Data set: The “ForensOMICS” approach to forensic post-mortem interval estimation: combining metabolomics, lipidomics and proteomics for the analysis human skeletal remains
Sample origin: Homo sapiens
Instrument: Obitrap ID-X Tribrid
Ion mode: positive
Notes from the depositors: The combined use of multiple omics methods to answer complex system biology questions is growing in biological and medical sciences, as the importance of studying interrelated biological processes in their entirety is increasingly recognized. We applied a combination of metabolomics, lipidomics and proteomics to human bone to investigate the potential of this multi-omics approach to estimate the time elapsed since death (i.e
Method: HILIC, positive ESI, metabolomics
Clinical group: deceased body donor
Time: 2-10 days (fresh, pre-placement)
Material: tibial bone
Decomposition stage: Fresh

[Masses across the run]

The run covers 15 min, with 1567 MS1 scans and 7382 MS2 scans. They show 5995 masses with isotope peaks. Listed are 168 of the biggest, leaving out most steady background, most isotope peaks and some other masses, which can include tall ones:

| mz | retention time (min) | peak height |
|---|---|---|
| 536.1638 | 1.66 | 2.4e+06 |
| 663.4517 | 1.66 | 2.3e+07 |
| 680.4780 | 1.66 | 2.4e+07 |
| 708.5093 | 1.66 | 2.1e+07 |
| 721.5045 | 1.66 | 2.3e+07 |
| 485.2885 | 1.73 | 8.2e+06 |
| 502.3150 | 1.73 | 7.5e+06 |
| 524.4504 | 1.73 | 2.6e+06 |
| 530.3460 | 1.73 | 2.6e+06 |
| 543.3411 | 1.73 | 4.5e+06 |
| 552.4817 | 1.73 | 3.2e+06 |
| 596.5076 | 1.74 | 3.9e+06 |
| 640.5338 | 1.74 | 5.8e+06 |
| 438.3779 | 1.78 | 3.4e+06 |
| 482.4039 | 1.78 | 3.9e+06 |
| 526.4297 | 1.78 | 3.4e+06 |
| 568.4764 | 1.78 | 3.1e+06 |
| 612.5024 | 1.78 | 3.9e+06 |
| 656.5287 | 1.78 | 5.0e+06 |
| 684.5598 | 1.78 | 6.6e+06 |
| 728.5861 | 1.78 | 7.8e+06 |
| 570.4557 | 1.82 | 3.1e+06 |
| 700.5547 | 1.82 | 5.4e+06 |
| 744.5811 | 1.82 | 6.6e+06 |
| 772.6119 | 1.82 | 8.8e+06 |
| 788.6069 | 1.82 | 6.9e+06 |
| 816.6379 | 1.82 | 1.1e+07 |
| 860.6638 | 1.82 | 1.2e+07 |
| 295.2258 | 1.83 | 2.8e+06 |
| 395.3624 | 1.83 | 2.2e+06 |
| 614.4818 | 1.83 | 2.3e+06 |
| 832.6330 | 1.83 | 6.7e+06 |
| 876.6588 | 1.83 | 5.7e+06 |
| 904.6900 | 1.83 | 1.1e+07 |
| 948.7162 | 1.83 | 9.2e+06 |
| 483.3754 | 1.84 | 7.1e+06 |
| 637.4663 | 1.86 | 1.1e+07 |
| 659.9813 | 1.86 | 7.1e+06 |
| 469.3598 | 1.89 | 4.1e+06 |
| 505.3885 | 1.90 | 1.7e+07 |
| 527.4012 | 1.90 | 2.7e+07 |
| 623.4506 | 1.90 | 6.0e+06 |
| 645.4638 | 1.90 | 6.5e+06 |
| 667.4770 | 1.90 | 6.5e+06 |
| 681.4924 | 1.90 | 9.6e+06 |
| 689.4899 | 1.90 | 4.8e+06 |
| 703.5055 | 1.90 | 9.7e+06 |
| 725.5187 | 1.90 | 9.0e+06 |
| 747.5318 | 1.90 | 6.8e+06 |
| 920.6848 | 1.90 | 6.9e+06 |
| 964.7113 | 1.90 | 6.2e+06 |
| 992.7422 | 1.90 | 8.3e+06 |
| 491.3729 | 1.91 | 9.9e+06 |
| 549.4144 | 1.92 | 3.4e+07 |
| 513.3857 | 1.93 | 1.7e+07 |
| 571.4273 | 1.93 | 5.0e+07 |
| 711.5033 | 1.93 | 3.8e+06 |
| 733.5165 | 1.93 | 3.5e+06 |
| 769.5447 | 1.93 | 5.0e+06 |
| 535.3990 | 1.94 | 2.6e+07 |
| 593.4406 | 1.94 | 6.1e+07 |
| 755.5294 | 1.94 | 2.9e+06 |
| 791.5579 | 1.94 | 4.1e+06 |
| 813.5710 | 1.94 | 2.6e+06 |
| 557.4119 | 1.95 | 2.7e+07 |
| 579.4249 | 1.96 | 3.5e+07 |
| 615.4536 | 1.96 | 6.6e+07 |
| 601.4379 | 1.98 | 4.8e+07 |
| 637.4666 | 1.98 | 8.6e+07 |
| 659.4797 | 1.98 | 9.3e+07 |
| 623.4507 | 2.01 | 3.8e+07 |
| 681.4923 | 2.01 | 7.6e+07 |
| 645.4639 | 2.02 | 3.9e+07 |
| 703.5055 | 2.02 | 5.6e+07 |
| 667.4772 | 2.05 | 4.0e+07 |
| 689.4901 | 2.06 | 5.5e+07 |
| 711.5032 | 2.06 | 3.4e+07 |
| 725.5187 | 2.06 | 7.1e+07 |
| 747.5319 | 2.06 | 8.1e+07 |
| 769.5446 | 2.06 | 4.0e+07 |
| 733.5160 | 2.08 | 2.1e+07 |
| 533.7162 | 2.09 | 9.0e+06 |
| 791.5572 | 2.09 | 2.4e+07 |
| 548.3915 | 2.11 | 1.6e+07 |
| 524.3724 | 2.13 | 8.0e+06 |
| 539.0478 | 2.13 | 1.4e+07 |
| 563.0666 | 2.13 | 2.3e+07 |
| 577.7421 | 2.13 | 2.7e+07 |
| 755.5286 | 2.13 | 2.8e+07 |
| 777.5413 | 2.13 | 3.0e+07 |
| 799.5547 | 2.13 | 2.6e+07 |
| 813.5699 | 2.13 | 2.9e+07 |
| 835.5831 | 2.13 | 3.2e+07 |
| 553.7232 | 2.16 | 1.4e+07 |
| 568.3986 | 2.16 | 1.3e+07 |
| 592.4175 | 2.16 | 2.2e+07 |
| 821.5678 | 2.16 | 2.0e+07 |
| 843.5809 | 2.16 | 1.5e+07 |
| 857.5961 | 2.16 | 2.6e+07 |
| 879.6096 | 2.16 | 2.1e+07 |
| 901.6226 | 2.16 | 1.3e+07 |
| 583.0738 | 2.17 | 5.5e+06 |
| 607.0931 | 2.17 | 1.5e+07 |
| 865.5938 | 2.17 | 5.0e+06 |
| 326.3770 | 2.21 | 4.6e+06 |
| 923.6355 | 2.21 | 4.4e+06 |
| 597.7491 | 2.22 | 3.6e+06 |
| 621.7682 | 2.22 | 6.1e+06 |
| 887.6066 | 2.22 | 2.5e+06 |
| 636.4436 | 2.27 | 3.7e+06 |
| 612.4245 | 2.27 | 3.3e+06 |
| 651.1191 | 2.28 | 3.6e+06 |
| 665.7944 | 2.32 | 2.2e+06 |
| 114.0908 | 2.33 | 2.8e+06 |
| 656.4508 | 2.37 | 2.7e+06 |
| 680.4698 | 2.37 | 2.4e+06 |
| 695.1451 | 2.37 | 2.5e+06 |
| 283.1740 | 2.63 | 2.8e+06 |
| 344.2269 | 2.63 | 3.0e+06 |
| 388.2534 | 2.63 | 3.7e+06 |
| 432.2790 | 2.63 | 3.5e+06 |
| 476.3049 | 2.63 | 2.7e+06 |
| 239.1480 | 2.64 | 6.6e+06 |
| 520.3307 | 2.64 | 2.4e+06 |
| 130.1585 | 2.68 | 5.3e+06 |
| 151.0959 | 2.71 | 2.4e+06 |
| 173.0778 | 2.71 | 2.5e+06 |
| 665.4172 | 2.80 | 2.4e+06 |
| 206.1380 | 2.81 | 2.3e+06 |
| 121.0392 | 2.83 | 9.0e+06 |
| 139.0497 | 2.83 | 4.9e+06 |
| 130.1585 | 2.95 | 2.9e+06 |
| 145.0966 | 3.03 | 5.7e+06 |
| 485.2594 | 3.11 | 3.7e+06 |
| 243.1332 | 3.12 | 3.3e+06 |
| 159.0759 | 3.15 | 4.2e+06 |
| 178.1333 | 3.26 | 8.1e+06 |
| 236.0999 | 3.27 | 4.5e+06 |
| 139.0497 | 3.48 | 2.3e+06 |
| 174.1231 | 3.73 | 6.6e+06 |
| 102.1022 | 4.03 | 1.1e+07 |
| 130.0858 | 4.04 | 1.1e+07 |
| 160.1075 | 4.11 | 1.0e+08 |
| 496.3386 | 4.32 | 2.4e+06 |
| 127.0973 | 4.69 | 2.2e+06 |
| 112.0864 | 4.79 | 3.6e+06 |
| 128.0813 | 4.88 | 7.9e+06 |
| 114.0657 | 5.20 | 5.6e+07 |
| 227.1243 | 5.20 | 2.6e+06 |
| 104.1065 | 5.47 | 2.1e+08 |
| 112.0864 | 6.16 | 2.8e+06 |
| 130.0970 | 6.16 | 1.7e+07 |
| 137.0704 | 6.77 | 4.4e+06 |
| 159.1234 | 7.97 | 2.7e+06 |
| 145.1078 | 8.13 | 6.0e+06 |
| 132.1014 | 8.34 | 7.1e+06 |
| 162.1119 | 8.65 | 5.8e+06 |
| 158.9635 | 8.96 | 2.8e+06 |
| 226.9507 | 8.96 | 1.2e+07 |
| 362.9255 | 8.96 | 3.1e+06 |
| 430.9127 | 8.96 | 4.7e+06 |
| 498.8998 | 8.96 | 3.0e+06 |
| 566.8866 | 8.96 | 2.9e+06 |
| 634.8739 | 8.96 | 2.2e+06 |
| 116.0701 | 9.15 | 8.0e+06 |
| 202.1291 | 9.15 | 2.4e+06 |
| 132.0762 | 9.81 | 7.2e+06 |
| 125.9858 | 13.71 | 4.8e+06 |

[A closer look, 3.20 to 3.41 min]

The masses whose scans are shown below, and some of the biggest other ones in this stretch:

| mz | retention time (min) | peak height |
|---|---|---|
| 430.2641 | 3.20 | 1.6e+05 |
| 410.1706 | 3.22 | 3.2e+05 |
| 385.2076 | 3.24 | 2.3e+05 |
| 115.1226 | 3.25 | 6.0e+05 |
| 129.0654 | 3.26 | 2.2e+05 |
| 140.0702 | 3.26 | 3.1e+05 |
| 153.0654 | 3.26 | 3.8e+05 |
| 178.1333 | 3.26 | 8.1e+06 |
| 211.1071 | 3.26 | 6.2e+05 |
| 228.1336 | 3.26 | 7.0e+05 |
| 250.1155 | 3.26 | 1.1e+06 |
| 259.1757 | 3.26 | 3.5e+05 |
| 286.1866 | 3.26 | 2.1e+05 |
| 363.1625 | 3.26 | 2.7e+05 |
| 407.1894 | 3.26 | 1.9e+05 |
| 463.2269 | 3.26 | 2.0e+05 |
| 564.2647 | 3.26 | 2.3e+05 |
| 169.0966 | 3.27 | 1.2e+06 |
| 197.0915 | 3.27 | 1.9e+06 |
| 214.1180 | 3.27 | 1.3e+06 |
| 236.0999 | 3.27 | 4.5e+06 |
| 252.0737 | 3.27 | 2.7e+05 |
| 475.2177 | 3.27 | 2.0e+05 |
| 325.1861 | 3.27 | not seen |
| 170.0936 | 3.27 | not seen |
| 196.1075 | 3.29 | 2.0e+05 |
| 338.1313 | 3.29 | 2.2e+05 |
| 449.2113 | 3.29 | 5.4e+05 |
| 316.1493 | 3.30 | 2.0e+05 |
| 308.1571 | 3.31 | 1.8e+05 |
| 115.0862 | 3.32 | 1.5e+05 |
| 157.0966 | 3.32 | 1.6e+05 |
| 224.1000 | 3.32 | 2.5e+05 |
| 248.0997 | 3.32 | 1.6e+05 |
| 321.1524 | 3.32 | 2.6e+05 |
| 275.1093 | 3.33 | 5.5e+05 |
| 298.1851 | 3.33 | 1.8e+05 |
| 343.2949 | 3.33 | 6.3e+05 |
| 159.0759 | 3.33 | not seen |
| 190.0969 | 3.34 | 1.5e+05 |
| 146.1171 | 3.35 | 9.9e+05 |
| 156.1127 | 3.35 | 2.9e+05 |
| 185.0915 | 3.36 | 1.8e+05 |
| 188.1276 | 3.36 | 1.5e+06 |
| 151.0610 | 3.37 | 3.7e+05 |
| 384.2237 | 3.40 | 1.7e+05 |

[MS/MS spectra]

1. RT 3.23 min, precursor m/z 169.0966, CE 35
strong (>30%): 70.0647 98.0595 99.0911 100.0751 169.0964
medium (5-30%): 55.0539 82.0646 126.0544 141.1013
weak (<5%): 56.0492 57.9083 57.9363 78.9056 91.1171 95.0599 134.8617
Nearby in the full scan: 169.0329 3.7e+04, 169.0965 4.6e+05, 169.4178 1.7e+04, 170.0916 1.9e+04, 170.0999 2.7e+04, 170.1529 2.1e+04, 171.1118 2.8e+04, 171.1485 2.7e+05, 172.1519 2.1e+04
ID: The ion is C8H13N2O2+. Estimated probability 1.00.
Peak assignments:
169.0964: precursor
141.1013: C7H13N2O+ (CO lost)
126.0544: C6H8NO2+ (C2H5N lost)
100.0751: C5H10NO+ (C3H3NO lost)
99.0911: C5H11N2+ (C3H2O2 lost)
98.0595: C5H8NO+ (C3H5NO lost)
82.0646: C5H8N+ (C3H5NO2 lost)
70.0647: C4H8N+ (C4H5NO2 lost)
56.0492: C3H6N+
55.0539: C4H7+

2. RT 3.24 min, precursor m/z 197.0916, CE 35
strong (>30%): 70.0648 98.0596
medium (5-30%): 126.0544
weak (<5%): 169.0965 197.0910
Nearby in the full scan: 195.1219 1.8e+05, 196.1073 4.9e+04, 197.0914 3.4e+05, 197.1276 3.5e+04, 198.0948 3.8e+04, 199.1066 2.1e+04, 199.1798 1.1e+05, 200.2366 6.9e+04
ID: The ion is C9H13N2O3+. Estimated probability 0.99.
Chance of each structure for C9H14N2O4 [M+H-H2O]+:
2-[[2-(2-oxopyrrolidin-1-yl)acetyl]amino]propanoic acid, CC(NC(=O)CN1CCCC1=O)C(=O)O 23%
not listed 77%
Peak assignments:
197.0910: precursor
126.0544: C6H8NO2+ (C3H5NO lost)
98.0596: C5H8NO+ (C4H5NO2 lost)
70.0648: C4H8N+

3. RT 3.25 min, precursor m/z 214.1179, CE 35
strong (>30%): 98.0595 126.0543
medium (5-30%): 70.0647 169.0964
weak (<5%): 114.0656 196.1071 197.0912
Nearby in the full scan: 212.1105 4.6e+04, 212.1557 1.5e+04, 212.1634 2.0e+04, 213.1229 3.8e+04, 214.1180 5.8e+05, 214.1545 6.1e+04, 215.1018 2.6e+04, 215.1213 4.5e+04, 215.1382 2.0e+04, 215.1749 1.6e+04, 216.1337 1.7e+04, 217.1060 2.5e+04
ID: Likely formula C9H15N3O3 ([M+H]+, ion C9H16N3O3+). Estimated probability 0.91. Likely class: Carboxylic acids and derivatives.
Chance of each structure for C9H15N3O3 [M+H]+:
CC(NC(=O)C1CCCN1C=O)C(N)=O (in silico) 13%
2-[[2-(2-oxopyrrolidin-1-yl)acetyl]amino]propanamide, CC(NC(=O)CN1CCCC1=O)C(N)=O 8%
not listed 79%
Peak assignments:
197.0912: C9H13N2O3+ (NH3 lost)
169.0964: C8H13N2O2+ (CH3NO lost)
126.0543: C6H8NO2+ (C3H8N2O lost)
114.0656: C4H8N3O+
98.0595: C5H8NO+
70.0647: C4H8N+

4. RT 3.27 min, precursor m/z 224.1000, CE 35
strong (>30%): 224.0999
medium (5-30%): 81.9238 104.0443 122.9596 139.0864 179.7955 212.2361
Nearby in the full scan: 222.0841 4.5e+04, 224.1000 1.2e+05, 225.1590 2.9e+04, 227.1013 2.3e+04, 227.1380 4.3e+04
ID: Best ion formula, uncertain: C8H15N3NaO3+. This ion alone may not settle the call.

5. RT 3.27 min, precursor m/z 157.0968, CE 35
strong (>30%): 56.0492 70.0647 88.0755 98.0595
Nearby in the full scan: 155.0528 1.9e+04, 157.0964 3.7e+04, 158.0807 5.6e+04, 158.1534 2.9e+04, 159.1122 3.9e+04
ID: The ion is C7H13N2O2+. Estimated probability 1.00.
Peak assignments:
98.0595: C5H8NO+ (C2H5NO lost)
88.0755: C4H10NO+ (C3H3NO lost)
70.0647: C4H8N+ (C3H5NO2 lost)
56.0492: C3H6N+

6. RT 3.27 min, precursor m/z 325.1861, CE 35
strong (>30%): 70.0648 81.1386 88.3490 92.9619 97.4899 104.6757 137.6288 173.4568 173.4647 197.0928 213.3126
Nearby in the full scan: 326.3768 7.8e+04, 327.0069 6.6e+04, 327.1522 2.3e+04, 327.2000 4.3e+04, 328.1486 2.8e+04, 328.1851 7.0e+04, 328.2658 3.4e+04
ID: The ion is C15H25N4O4+. This scan alone may not settle the call. Some main peaks are unassigned, so the spectrum may be mixed.

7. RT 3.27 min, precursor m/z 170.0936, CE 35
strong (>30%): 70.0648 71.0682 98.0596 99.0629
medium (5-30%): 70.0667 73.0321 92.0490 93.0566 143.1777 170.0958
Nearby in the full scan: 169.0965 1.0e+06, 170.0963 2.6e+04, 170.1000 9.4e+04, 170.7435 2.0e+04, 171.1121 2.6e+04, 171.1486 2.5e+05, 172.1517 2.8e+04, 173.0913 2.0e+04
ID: The ion is C10H13NNa+. This ion alone may not settle the call. Some main peaks are unassigned, so the spectrum may be mixed. The spectrum may be mixed.

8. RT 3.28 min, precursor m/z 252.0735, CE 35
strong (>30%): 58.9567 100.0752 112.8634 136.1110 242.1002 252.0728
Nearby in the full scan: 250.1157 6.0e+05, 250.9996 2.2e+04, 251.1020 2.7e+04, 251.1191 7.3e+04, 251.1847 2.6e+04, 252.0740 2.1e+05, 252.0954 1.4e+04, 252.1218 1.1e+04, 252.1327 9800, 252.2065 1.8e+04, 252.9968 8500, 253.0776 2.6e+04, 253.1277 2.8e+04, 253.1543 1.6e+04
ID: Elutes with scan 3, and the two masses fit one molecule, C9H15N3O3, as [M+H]+ there and [M+K]+ here. That would make the ion C9H15KN3O3+.

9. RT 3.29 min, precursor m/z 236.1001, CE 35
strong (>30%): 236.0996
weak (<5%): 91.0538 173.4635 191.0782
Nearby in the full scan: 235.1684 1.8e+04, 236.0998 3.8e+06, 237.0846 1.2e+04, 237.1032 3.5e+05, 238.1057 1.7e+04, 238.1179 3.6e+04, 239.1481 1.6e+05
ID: Appears at about the same time as scan 3, and the two masses fit one molecule, C9H15N3O3, as [M+H]+ there and [M+Na]+ here. The ion is then C9H15N3NaO3+.
Peak assignments:
236.0996: precursor
191.0782: C8H12N2NaO2+ (CH3NO lost)
91.0538: C7H7+

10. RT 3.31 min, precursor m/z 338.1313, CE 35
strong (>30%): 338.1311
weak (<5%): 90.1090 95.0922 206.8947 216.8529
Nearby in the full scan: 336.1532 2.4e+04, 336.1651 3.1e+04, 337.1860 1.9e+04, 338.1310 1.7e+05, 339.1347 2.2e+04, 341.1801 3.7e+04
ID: The ion is C13H21N3NaO6+. This scan alone may not settle the call.

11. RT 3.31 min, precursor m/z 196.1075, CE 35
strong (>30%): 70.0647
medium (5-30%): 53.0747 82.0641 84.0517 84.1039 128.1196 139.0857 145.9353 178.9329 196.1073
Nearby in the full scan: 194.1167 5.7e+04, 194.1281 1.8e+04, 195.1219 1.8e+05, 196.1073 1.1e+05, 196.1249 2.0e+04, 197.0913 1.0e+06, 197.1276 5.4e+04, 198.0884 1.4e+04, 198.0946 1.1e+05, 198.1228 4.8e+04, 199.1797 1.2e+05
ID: Best ion formula, uncertain: C9H14N3O2+. Estimated probability 0.70.
Peak assignments:
196.1073: precursor
139.0857: C7H11N2O+ (C2H3NO lost)
82.0641: C5H8N+
70.0647: C4H8N+

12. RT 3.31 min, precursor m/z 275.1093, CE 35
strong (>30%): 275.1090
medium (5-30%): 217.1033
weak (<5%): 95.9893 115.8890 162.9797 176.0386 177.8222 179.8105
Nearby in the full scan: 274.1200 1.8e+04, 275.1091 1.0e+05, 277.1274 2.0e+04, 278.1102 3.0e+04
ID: Best ion formula, uncertain: C10H20NaO7+. This scan alone may not settle the call.

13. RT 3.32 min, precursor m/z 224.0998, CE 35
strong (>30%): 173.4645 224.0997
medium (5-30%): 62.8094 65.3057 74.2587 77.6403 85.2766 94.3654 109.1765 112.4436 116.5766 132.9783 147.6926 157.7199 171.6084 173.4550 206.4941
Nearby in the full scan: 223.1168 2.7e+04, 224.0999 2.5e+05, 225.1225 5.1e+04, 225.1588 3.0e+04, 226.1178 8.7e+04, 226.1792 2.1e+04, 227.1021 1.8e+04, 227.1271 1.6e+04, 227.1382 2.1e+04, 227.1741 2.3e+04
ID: The ion is C8H15N3NaO3+. This ion alone may not settle the call.

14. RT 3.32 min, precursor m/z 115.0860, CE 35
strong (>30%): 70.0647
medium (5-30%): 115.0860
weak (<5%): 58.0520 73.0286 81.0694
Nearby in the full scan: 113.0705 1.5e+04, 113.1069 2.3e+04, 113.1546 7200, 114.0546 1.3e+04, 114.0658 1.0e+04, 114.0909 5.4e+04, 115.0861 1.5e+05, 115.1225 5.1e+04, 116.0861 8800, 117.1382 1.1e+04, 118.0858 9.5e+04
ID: Likely formula C5H10N2O ([M+H]+, ion C5H11N2O+). Estimated probability 0.78. Likely class: Carboxylic acids and derivatives.
Chance of each structure for C5H10N2O [M+H]+:
prolinamide, NC(=O)C1CCCN1 15%
not listed 85%
Peak assignments:
115.0860: precursor
70.0647: C4H8N+ (CH3NO lost)

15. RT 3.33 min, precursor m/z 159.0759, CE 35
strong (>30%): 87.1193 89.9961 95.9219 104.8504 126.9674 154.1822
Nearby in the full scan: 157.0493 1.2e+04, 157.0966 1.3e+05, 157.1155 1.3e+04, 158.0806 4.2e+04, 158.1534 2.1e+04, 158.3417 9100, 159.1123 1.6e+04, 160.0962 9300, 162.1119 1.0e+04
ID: Best ion formula, uncertain: C6H11N2O3+. Some main peaks are unassigned, so the spectrum may be mixed.

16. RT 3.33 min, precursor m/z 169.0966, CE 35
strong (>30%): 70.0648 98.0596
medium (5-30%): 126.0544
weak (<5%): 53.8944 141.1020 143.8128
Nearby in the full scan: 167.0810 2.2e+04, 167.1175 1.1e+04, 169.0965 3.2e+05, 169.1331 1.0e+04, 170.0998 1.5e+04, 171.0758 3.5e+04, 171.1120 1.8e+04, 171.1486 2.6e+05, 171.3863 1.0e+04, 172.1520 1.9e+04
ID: Elutes with scan 3, whose fragments include this mass, so it may be a piece formed before the scan. From this scan alone: The ion is C8H13N2O2+. Estimated probability 1.00.
Peak assignments:
126.0544: C6H8NO2+ (C2H5N lost)
98.0596: C5H8NO+ (C3H5NO lost)
70.0648: C4H8N+ (C4H5NO2 lost)

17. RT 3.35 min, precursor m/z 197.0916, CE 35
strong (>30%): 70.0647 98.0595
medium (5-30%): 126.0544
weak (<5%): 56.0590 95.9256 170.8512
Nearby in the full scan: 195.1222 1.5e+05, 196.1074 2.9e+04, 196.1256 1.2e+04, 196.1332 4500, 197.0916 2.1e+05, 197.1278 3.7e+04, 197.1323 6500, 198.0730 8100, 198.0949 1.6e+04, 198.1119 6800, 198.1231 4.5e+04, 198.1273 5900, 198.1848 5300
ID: Elutes with scan 3, and the two masses fit one molecule, C9H15N3O3, as [M+H]+ there and [M+H-NH3]+ here. So this ion is probably C9H13N2O3+.
Chance of each structure for C9H14N2O4 [M+H-H2O]+:
2-[[2-(2-oxopyrrolidin-1-yl)acetyl]amino]propanoic acid, CC(NC(=O)CN1CCCC1=O)C(=O)O 23%
not listed 77%
Peak assignments:
126.0544: C6H8NO2+ (C3H5NO lost)
98.0595: C5H8NO+ (C4H5NO2 lost)
70.0647: C4H8N+

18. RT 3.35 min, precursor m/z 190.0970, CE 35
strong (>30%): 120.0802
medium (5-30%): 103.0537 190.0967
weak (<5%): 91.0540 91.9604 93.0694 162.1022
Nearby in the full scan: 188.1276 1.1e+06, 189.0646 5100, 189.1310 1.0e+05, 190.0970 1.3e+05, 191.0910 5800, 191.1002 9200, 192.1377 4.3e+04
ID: Likely formula C10H11N3O ([M+H]+, ion C10H12N3O+). Estimated probability 0.98.
Chance of each structure for C10H11N3O [M+H]+:
2-amino-4-benzyl-1,4-dihydroimidazol-5-one, NC1=NC(Cc2ccccc2)C(=O)N1 13%
not listed 87%
Peak assignments:
190.0967: precursor
120.0802: C8H10N+ (C2H2N2O lost)
103.0537: C8H7+ (C2H5N3O lost)
93.0694: C7H9+ (C3H3N3O lost)

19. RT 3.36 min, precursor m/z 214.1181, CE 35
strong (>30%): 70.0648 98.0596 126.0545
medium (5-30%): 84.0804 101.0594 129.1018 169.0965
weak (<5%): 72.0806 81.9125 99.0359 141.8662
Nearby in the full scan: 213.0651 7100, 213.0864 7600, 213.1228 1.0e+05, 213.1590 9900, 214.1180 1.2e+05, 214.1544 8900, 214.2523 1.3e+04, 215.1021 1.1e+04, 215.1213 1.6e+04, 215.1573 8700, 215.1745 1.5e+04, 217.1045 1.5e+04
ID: Likely formula C9H15N3O3 ([M+H]+, ion C9H16N3O3+). Estimated probability 0.91. Likely class: Carboxylic acids and derivatives.
Chance of each structure for C9H15N3O3 [M+H]+:
CC(NC(=O)C1CCCN1C=O)C(N)=O (in silico) 13%
2-[[2-(2-oxopyrrolidin-1-yl)acetyl]amino]propanamide, CC(NC(=O)CN1CCCC1=O)C(N)=O 8%
not listed 79%
Peak assignments:
169.0965: C8H13N2O2+ (CH3NO lost)
129.1018: C6H13N2O+ (C3H3NO2 lost)
126.0545: C6H8NO2+ (C3H8N2O lost)
101.0594: C5H9O2+
98.0596: C5H8NO+
84.0804: C5H10N+
70.0648: C4H8N+

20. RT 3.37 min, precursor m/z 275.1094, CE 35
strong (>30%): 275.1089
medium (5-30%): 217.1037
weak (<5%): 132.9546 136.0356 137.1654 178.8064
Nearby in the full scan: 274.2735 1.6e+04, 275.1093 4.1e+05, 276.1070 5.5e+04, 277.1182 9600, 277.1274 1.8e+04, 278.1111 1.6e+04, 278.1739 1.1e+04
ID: Best ion formula, uncertain: C10H20NaO7+. This scan alone may not settle the call. Estimated probability 0.87.
Peak assignments:
275.1089: precursor
217.1037: C8H18NaO5+ (C2H2O2 lost)

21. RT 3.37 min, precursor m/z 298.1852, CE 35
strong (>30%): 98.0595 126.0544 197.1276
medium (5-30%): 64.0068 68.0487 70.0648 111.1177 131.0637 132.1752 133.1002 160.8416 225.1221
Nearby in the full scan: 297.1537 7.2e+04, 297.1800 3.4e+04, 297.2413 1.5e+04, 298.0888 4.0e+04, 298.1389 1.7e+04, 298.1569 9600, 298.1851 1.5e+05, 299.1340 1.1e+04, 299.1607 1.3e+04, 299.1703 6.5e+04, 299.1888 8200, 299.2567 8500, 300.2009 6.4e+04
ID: The ion is C12H28NO7+. This scan alone may not settle the call. Estimated probability 0.98.
Peak assignments:
133.1002: C10H13+

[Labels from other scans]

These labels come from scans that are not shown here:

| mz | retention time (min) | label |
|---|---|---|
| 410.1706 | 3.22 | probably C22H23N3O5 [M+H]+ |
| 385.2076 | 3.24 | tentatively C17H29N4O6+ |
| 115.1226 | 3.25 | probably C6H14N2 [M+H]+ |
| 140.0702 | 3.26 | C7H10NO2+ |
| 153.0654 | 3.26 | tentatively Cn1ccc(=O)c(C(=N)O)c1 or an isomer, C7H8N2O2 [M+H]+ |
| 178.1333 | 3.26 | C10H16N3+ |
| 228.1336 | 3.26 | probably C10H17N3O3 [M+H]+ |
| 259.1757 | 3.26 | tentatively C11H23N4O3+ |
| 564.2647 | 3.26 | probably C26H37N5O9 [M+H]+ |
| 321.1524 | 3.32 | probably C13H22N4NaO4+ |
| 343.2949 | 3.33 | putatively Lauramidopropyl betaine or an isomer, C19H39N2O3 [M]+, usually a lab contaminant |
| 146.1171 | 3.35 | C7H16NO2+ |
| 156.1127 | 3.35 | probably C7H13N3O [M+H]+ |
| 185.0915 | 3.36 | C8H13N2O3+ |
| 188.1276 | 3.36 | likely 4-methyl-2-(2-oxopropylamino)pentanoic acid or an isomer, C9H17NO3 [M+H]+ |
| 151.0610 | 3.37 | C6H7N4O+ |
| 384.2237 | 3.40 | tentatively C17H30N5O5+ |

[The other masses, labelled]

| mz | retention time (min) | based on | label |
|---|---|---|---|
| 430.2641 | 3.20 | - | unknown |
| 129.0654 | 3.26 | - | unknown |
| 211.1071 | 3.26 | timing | probably [M+H-NH3]+ of the molecule that gives 228.1336 (C10H17N3O3) |
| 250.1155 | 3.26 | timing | probably [M+Na]+ of the molecule that gives 228.1336 (C10H17N3O3) |
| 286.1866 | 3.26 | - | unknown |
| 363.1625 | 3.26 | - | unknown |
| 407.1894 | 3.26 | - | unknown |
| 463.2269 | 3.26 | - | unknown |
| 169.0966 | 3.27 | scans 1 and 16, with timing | C8H13N2O2+, probably an in-source fragment of the molecule that gives 214.1180 (C9H15N3O3) |
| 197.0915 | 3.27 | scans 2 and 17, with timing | probably [M+H-NH3]+ of the molecule that gives 214.1180 (C9H15N3O3) |
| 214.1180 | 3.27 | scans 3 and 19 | probably C9H15N3O3 [M+H]+ |
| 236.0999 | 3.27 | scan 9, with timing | probably [M+Na]+ of the molecule that gives 214.1180 (C9H15N3O3) |
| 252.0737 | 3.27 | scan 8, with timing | probably [M+K]+ of the molecule that gives 214.1180 (C9H15N3O3) |
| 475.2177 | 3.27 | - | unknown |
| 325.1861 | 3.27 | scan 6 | probably C15H25N4O4+ (the spectrum may be mixed) (not in the survey scan, so doubtful) |
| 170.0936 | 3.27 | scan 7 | probably C10H13NNa+ (the spectrum may be mixed) (not in the survey scan, so doubtful) |
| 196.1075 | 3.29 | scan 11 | tentatively C9H14N3O2+ |
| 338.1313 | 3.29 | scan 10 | probably C13H21N3NaO6+ |
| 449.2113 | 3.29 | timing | probably [2M+Na]+ of the molecule that gives 214.1180 (C9H15N3O3) |
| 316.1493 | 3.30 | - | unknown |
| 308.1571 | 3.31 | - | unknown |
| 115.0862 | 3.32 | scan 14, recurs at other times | probably C5H10N2O [M+H]+ (perhaps background, or a peak's tail) |
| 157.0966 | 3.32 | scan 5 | C7H13N2O2+ |
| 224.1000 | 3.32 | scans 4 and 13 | tentatively C8H15N3NaO3+ |
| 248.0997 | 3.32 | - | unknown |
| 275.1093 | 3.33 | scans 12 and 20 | tentatively C10H20NaO7+ |
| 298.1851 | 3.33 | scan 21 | probably C12H28NO7+ |
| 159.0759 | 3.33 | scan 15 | tentatively C6H11N2O3+ (the spectrum may be mixed) (not in the survey scan, so doubtful) |
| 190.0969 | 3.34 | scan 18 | probably C10H11N3O [M+H]+ |

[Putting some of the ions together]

- At 3.26 min, 3 masses probably come from one molecule, C10H17N3O3: 228.1336 [M+H]+, 250.1155 [M+Na]+ and 211.1071 [M+H-NH3]+.
- At 3.27 min, 6 masses probably come from one molecule, C9H15N3O3: 214.1180 [M+H]+, 236.0999 [M+Na]+, 252.0737 [M+K]+, 449.2113 [2M+Na]+, 197.0915 [M+H-NH3]+ and 169.0966 fragment.